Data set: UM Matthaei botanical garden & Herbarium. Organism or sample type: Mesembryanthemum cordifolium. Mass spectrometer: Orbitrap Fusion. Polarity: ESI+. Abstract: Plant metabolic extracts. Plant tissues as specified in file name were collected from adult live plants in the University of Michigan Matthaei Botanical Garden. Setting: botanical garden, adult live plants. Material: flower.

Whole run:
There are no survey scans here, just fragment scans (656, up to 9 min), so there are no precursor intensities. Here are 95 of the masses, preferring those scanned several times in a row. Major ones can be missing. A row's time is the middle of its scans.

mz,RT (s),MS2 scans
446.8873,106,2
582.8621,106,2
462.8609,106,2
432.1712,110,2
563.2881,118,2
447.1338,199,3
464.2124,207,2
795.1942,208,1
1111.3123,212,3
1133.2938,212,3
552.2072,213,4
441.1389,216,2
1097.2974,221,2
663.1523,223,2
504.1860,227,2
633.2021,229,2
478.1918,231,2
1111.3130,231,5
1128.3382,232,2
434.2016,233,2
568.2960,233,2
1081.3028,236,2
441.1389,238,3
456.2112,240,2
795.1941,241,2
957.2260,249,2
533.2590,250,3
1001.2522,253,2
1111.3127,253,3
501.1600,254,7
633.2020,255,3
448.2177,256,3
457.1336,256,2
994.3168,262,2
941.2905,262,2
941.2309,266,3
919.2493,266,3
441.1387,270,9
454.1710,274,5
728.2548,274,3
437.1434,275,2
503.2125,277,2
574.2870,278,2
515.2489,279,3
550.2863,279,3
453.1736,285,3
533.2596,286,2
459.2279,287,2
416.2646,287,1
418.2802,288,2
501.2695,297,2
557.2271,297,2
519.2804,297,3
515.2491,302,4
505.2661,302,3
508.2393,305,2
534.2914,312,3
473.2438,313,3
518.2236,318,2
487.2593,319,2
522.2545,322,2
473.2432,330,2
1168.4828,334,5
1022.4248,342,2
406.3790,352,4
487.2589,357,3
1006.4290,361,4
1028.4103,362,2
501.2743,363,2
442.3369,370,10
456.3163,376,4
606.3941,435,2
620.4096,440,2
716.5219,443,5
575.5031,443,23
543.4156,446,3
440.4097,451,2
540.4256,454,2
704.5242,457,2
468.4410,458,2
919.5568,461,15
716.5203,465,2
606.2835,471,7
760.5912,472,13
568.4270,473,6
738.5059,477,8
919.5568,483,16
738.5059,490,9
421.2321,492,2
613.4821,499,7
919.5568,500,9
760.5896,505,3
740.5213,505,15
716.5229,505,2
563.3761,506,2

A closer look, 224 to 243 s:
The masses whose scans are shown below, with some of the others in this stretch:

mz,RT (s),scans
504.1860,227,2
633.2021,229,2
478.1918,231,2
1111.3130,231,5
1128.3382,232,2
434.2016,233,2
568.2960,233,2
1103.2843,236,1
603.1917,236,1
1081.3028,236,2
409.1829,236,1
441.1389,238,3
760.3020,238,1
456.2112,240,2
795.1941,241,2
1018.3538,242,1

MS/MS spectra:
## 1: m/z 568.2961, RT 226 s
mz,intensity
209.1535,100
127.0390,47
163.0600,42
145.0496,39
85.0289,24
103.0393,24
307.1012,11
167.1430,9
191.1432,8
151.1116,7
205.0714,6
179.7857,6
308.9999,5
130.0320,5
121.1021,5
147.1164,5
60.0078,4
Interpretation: C25H46NO13+; most likely C25H42O13 as [M+NH4]+. No structure assigned.
Annotated peaks:
85.0289 C4H5O2+
103.0393 C4H7O3+
121.1021 C9H13+
127.0390 C6H7O3+
145.0496 C6H9O4+
147.1164 C11H15+
151.1116 C10H15O+
163.0600 C6H11O5+
167.1430 C11H19O+
191.1432 C13H19O+
205.0714 C8H13O6+
209.1535 C13H21O2+
307.1012 C12H19O9+

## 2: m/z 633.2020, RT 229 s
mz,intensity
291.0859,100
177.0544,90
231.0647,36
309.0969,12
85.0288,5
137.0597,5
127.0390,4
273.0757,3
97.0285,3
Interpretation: Best ion formula, uncertain: C27H37O17+. Likely class: Cinnamic acids and derivatives.
Annotated peaks:
85.0288 C4H5O2+
137.0597 C8H9O2+
177.0544 C10H9O3+
231.0647 C13H11O4+
291.0859 C15H15O6+
309.0969 C15H17O7+

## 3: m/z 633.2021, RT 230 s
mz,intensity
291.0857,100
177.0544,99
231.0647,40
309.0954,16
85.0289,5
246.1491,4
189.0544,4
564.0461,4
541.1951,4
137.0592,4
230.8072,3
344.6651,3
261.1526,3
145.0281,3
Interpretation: Best ion formula, uncertain: C27H37O17+. Likely class: Cinnamic acids and derivatives.
Annotated peaks:
85.0289 C4H5O2+
177.0544 C10H9O3+
231.0647 C13H11O4+
291.0857 C15H15O6+

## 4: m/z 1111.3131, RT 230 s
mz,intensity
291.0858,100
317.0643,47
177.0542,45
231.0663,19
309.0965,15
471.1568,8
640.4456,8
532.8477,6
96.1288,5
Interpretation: Tentatively COc1cc(C=CC(=O)OCC2OC(Oc3c(-c4ccc(OC5OC(CO)C(O)C(O)C5O)cc4)oc4cc(OC5OC(CO)C(OC6OC(CO)C(O)C(O)C6O)C(O)C5O)cc(O)c4c3=O)C(O)C(O)C2O)ccc1O or a related isomer (C49H58O29, [M+H]+). Likely class: Flavonoids.
Annotated peaks:
177.0542 C10H9O3+
231.0663 C13H11O4+
291.0858 C15H15O6+
309.0965 C15H17O7+
317.0643 C16H13O7+
471.1568 C14H31O17+

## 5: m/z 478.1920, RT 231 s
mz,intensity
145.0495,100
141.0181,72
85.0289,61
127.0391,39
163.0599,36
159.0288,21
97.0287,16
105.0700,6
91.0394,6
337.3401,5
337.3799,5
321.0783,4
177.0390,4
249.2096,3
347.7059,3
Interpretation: C20H32NO12+; most likely C20H28O12 as [M+NH4]+. No structure assigned. Likely class: Organooxygen compounds.
Annotated peaks:
85.0289 C4H5O2+
91.0394 C3H7O3+
97.0287 C5H5O2+
105.0700 C8H9+
127.0391 C6H7O3+
141.0181 C6H5O4+
145.0495 C6H9O4+
159.0288 C6H7O5+
163.0599 C6H11O5+

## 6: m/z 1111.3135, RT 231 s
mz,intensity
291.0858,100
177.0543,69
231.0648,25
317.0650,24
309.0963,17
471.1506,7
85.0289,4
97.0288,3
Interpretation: Tentatively COc1cc(C=CC(=O)OCC2OC(Oc3c(-c4ccc(OC5OC(CO)C(O)C(O)C5O)cc4)oc4cc(OC5OC(CO)C(OC6OC(CO)C(O)C(O)C6O)C(O)C5O)cc(O)c4c3=O)C(O)C(O)C2O)ccc1O or a related isomer (C49H58O29, [M+H]+). Likely class: Flavonoids.
Annotated peaks:
177.0543 C10H9O3+
231.0648 C13H11O4+
291.0858 C15H15O6+
309.0963 C15H17O7+
317.0650 C16H13O7+
471.1506 C21H27O12+

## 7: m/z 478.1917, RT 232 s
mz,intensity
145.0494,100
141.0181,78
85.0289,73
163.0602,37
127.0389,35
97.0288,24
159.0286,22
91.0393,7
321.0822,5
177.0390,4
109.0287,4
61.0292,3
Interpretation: C20H32NO12+; most likely C20H28O12 as [M+NH4]+. No structure assigned. Likely class: Organooxygen compounds.
Annotated peaks:
85.0289 C4H5O2+
91.0393 C3H7O3+
97.0288 C5H5O2+
127.0389 C6H7O3+
141.0181 C6H5O4+
145.0494 C6H9O4+
159.0286 C6H7O5+
163.0602 C6H11O5+
177.0390 C6H9O6+
321.0822 C12H17O10+ (loss of C8H15NO2)

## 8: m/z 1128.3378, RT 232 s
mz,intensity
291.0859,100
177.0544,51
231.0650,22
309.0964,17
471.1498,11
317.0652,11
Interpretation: Elutes with scan 4, and together they fit one molecule, C49H58O29, as [M+H]+ there and [M+NH4]+ here. Tentatively COc1cc(C=CC(=O)OCC2OC(Oc3c(-c4ccc(OC5OC(CO)C(O)C(O)C5O)cc4)oc4cc(OC5OC(CO)C(OC6OC(CO)C(O)C(O)C6O)C(O)C5O)cc(O)c4c3=O)C(O)C(O)C2O)ccc1O or a related isomer (C49H58O29, [M+NH4]+).
Annotated peaks:
177.0544 C10H9O3+
231.0650 C13H11O4+
291.0859 C15H15O6+
309.0964 C15H17O7+
317.0652 C16H13O7+
471.1498 C21H27O12+

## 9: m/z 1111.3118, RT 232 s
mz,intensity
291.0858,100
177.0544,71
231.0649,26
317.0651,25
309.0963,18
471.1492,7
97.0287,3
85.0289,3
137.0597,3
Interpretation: Tentatively COc1cc(C=CC(=O)OCC2OC(Oc3c(-c4ccc(OC5OC(CO)C(O)C(O)C5O)cc4)oc4cc(OC5OC(CO)C(OC6OC(CO)C(O)C(O)C6O)C(O)C5O)cc(O)c4c3=O)C(O)C(O)C2O)ccc1O or a related isomer (C49H58O29, [M+H]+). Likely class: Flavonoids.
Annotated peaks:
177.0544 C10H9O3+
231.0649 C13H11O4+
291.0858 C15H15O6+
309.0963 C15H17O7+
317.0651 C16H13O7+
471.1492 C21H27O12+

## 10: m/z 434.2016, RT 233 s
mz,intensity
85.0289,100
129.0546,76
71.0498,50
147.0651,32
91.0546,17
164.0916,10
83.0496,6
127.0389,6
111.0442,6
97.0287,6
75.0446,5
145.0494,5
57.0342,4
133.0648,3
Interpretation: C19H32NO10+; most likely C19H28O10 as [M+NH4]+. No structure assigned. Likely class: Organooxygen compounds.
Annotated peaks:
57.0342 C3H5O+
71.0498 C4H7O+
75.0446 C3H7O2+
83.0496 C5H7O+
85.0289 C4H5O2+
91.0546 C7H7+
97.0287 C5H5O2+
111.0442 C6H7O2+
127.0389 C6H7O3+
129.0546 C6H9O3+
145.0494 C6H9O4+
147.0651 C6H11O4+
164.0916 C6H14NO4+
Possible structures for C19H28O10 [M+NH4]+ (probability):
hydrangeifolin I, CC1OC(OCC2OC(OCc3ccccc3)C(O)C(O)C2O)C(O)C(O)C1O (0.15)
CC1OC(OC2C(OCc3ccccc3)OC(CO)C(O)C2O)C(O)C(O)C1O (0.12)
other (0.73)

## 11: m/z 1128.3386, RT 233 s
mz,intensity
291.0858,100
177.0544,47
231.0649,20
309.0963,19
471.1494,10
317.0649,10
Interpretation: Elutes with scan 4, and the two masses fit one molecule, C49H58O29, as [M+H]+ there and [M+NH4]+ here. Tentatively COc1cc(C=CC(=O)OCC2OC(Oc3c(-c4ccc(OC5OC(CO)C(O)C(O)C5O)cc4)oc4cc(OC5OC(CO)C(OC6OC(CO)C(O)C(O)C6O)C(O)C5O)cc(O)c4c3=O)C(O)C(O)C2O)ccc1O or a related isomer (C49H58O29, [M+NH4]+).
Annotated peaks:
177.0544 C10H9O3+
231.0649 C13H11O4+
291.0858 C15H15O6+
309.0963 C15H17O7+
317.0649 C16H13O7+
471.1494 C21H27O12+

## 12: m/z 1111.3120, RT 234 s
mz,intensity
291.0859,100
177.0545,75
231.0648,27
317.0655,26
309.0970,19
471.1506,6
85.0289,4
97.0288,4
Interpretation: Tentatively COc1cc(C=CC(=O)OCC2OC(Oc3c(-c4ccc(OC5OC(CO)C(O)C(O)C5O)cc4)oc4cc(OC5OC(CO)C(OC6OC(CO)C(O)C(O)C6O)C(O)C5O)cc(O)c4c3=O)C(O)C(O)C2O)ccc1O or a related isomer (C49H58O29, [M+H]+). Likely class: Flavonoids.
Annotated peaks:
177.0545 C10H9O3+
231.0648 C13H11O4+
291.0859 C15H15O6+
309.0970 C15H17O7+
317.0655 C16H13O7+
471.1506 C21H27O12+

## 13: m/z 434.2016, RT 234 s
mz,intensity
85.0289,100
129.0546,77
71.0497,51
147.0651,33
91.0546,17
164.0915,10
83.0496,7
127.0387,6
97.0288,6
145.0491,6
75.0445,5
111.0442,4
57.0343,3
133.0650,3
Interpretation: C19H32NO10+; most likely C19H28O10 as [M+NH4]+. No structure assigned. Likely class: Organooxygen compounds.
Annotated peaks:
71.0497 C4H7O+
75.0445 C3H7O2+
83.0496 C5H7O+
85.0289 C4H5O2+
91.0546 C7H7+
97.0288 C5H5O2+
111.0442 C6H7O2+
127.0387 C6H7O3+
129.0546 C6H9O3+
145.0491 C6H9O4+
147.0651 C6H11O4+
164.0915 C6H14NO4+
Possible structures for C19H28O10 [M+NH4]+ (probability):
hydrangeifolin I, CC1OC(OCC2OC(OCc3ccccc3)C(O)C(O)C2O)C(O)C(O)C1O (0.15)
CC1OC(OC2C(OCc3ccccc3)OC(CO)C(O)C2O)C(O)C(O)C1O (0.12)
other (0.73)

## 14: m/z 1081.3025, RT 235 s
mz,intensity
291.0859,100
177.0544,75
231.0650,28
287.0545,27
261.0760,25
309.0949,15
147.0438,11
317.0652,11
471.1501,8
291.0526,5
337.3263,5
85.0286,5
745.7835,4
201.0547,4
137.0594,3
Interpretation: C48H57O28+; most likely C48H56O28 as [M+H]+. No structure assigned. Likely class: Flavonoids.
Annotated peaks:
85.0286 C4H5O2+
147.0438 C9H7O2+
177.0544 C10H9O3+
201.0547 C12H9O3+
231.0650 C13H11O4+
261.0760 C14H13O5+
287.0545 C15H11O6+
291.0859 C15H15O6+
317.0652 C16H13O7+
471.1501 C21H27O12+

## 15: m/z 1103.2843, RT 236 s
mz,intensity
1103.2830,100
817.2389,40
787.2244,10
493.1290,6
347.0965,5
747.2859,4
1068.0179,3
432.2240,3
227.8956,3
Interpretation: Comes out with scan 14, and the two masses fit one molecule, C48H56O28, as [M+H]+ there and [M+Na]+ here. The ion is then C48H56NaO28+.
Annotated peaks:
493.1290 C30H21O7+
1103.2830 C48H56NaO28+ precursor
Possible structures for C48H56O28 [M+Na]+ (probability):
CC1OC(OCC2OC(Oc3c(-c4ccc(O)c(O)c4)oc4cc(OC5OC(CO)C(O)C(O)C5O)cc(O)c4c3=O)C(OC3OC(COC(=O)C=Cc4ccc(O)cc4)C(O)C(O)C3O)C(O)C2O)C(O)C(O)C1O (0.11)
O=C(C=Cc1ccc(OC2OC(CO)C(O)C(O)C2O)cc1)OCC1OC(Oc2c(-c3ccc(OC4OC(CO)C(O)C(O)C4O)cc3)oc3cc(OC4OC(CO)C(O)C(O)C4O)cc(O)c3c2=O)C(O)C(O)C1O (0.06)
CC1OC(Oc2cc(O)c3c(=O)c(O)c(-c4ccc(OC5OC(CO)C(OC6OC(CO)C(O)C(O)C6O)C(O)C5O)cc4)oc3c2)C(O)C(O)C1OC1OC(COC(=O)C=Cc2ccc(O)c(O)c2)C(O)C(O)C1O (in silico) (0.05)
other (0.78)

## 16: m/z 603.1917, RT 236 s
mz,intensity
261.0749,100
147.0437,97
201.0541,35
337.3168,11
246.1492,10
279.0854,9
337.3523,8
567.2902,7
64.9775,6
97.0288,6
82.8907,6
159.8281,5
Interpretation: Best ion formula, uncertain: C26H35O16+.
Annotated peaks:
97.0288 C5H5O2+
147.0437 C9H7O2+
201.0541 C12H9O3+
261.0749 C14H13O5+
279.0854 C14H15O6+

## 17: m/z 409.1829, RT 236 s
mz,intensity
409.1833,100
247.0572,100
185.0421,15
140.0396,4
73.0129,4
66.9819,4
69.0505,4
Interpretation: Best ion formula, uncertain: C19H30NaO8+. A better scan would help confirm this.
Annotated peaks:
185.0421 C6H10NaO5+
247.0572 C11H12NaO5+ (loss of C8H18O3)
409.1833 C19H30NaO8+ precursor

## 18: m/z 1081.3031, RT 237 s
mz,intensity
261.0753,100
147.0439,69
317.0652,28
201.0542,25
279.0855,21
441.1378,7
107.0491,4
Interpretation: Best ion formula, uncertain: C48H57O28+. Likely class: Flavonoids.
Annotated peaks:
107.0491 C7H7O+
147.0439 C9H7O2+
201.0542 C12H9O3+
261.0753 C14H13O5+
279.0855 C14H15O6+
317.0652 C16H13O7+
441.1378 C20H25O11+
Possible structures for C48H56O28 [M+H]+ (probability):
O=C(C=Cc1ccc(OC2OC(CO)C(O)C(O)C2O)cc1)OCC1OC(Oc2c(-c3ccc(OC4OC(CO)C(O)C(O)C4O)cc3)oc3cc(OC4OC(CO)C(O)C(O)C4O)cc(O)c3c2=O)C(O)C(O)C1O (0.12)
CC1OC(OCC2OC(Oc3c(-c4ccc(O)c(O)c4)oc4cc(O)cc(O)c4c3=O)C(OC(=O)C=Cc3ccc(O)cc3)C(OC3OC(CO)C(O)C(O)C3O)C2O)C(O)C(OC2OC(CO)C(O)C(O)C2O)C1O (0.06)
O=C(C=Cc1ccc(O)cc1)OCC1OC(OC2C(OC3C(Oc4c(-c5ccc(O)cc5)oc5cc(OC6OC(CO)C(O)C(O)C6O)cc(O)c5c4=O)OC(CO)C(O)C3O)OC(CO)C(O)C2O)C(O)C(O)C1O (0.04)
CC1OC(OCC2OC(Oc3c(-c4ccc(O)c(O)c4)oc4cc(OC5OC(CO)C(O)C(O)C5O)cc(O)c4c3=O)C(OC3OC(COC(=O)C=Cc4ccc(O)cc4)C(O)C(O)C3O)C(O)C2O)C(O)C(O)C1O (0.03)
other (0.75)

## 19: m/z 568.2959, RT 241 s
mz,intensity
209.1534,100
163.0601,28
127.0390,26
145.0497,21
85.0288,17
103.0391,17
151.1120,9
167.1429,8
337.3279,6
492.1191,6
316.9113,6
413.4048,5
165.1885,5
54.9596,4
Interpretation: C25H46NO13+; most likely C25H42O13 as [M+NH4]+. No structure assigned.
Annotated peaks:
85.0288 C4H5O2+
103.0391 C4H7O3+
127.0390 C6H7O3+
145.0497 C6H9O4+
151.1120 C10H15O+
163.0601 C6H11O5+
167.1429 C11H19O+
209.1534 C13H21O2+

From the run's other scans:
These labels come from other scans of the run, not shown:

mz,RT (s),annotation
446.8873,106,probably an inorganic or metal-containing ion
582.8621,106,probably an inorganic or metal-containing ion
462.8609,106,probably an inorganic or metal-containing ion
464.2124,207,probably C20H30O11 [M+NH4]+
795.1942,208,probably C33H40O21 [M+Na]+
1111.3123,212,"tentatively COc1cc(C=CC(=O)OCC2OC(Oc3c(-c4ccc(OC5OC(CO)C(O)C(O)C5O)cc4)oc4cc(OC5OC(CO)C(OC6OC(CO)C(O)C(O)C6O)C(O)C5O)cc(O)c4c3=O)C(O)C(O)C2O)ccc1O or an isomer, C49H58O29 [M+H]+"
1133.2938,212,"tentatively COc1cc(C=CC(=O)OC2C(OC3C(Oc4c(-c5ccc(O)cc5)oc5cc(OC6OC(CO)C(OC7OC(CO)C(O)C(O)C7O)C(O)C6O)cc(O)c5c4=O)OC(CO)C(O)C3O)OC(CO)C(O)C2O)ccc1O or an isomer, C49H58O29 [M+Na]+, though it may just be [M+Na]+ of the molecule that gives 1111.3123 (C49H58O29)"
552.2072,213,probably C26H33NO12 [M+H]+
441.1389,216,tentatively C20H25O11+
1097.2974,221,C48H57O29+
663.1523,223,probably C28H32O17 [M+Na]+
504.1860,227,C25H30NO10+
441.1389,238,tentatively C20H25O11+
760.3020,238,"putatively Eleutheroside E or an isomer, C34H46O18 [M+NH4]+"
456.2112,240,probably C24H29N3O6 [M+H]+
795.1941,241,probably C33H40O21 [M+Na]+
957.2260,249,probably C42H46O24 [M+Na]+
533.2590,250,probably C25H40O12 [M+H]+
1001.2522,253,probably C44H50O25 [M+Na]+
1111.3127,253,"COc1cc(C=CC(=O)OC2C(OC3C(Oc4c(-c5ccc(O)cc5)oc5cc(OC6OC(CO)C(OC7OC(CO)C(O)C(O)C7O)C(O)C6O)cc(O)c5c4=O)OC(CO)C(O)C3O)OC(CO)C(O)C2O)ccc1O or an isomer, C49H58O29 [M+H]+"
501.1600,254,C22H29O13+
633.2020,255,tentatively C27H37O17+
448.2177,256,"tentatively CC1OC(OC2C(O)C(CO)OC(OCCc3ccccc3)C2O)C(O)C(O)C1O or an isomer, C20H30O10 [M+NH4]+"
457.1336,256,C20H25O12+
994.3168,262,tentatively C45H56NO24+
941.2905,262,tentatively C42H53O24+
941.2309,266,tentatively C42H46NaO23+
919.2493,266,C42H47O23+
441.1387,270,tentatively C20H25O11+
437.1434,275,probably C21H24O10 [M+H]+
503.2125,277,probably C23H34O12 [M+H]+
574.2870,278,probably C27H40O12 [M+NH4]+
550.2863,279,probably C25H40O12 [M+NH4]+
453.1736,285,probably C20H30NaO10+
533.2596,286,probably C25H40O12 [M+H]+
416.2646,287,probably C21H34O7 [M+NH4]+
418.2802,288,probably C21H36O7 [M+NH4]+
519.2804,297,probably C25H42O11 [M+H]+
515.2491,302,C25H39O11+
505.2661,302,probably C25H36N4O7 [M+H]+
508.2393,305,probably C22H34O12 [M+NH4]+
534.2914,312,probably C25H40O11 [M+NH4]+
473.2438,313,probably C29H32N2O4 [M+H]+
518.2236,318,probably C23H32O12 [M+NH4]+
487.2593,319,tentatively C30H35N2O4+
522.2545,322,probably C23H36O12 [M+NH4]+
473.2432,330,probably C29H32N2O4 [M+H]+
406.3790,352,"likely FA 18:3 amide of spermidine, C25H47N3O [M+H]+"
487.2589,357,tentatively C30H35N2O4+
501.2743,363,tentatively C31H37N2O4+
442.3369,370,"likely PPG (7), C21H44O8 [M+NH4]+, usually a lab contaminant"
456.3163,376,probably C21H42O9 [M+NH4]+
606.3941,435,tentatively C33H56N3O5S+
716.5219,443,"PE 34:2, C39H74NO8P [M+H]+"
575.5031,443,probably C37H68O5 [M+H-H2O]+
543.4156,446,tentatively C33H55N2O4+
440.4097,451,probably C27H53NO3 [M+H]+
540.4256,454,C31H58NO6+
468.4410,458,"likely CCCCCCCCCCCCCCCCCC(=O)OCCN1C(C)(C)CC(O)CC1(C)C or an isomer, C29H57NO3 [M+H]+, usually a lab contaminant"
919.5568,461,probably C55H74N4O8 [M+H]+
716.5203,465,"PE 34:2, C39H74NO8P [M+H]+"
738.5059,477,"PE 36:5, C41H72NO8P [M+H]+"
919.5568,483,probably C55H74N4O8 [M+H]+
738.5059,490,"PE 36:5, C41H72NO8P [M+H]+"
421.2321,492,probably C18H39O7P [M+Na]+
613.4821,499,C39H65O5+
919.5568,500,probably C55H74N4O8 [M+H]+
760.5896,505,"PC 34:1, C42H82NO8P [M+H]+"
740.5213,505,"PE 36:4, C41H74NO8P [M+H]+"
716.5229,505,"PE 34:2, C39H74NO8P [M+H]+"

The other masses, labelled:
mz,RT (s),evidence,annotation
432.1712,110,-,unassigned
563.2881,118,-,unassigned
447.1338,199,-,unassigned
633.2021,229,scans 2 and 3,tentatively C27H37O17+
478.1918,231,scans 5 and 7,probably C20H28O12 [M+NH4]+
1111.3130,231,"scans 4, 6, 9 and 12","tentatively COc1cc(C=CC(=O)OCC2OC(Oc3c(-c4ccc(OC5OC(CO)C(O)C(O)C5O)cc4)oc4cc(OC5OC(CO)C(OC6OC(CO)C(O)C(O)C6O)C(O)C5O)cc(O)c4c3=O)C(O)C(O)C2O)ccc1O or an isomer, C49H58O29 [M+H]+"
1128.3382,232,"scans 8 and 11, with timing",probably [M+NH4]+ of the molecule that gives 1111.3130 (C49H58O29)
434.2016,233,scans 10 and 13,probably C19H28O10 [M+NH4]+
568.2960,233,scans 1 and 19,probably C25H42O13 [M+NH4]+
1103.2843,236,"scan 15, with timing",probably [M+Na]+ of the molecule that gives 1081.3028 (C48H56O28)
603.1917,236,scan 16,tentatively C26H35O16+
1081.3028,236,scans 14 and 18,probably C48H56O28 [M+H]+
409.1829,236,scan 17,tentatively C19H30NaO8+
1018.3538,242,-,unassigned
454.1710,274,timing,probably [M+NH4]+ of the molecule that gives 437.1434 (C21H24O10)
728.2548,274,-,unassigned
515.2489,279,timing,probably [M+H-H2O]+ of the molecule that gives 550.2863 (C25H40O12)
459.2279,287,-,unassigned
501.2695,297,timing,probably [M+H-H2O]+ of the molecule that gives 519.2804 (C25H42O11)
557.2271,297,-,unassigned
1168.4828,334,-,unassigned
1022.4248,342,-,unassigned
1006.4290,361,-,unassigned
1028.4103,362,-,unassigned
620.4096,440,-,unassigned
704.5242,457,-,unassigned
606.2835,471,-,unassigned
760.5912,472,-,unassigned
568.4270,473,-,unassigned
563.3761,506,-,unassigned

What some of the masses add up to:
- At 231 s, 2 masses probably come from one molecule, tentatively COc1cc(C=CC(=O)OCC2OC(Oc3c(-c4ccc(OC5OC(CO)C(O)C(O)C5O)cc4)oc4cc(OC5OC(CO)C(OC6OC(CO)C(O)C(O)C6O)C(O)C5O)cc(O)c4c3=O)C(O)C(O)C2O)ccc1O or an isomer (C49H58O29): 1111.3130 [M+H]+ and 1128.3382 [M+NH4]+.
- At 236 s, 2 masses probably come from one molecule, C48H56O28: 1081.3028 [M+H]+ and 1103.2843 [M+Na]+.
- At 275 s, 2 masses probably come from one molecule, C21H24O10: 437.1434 [M+H]+ and 454.1710 [M+NH4]+.
- At 279 s, 2 masses probably come from one molecule, C25H40O12: 550.2863 [M+NH4]+ and 515.2489 [M+H-H2O]+.
- At 297 s, 2 masses probably come from one molecule, C25H42O11: 519.2804 [M+H]+ and 501.2695 [M+H-H2O]+.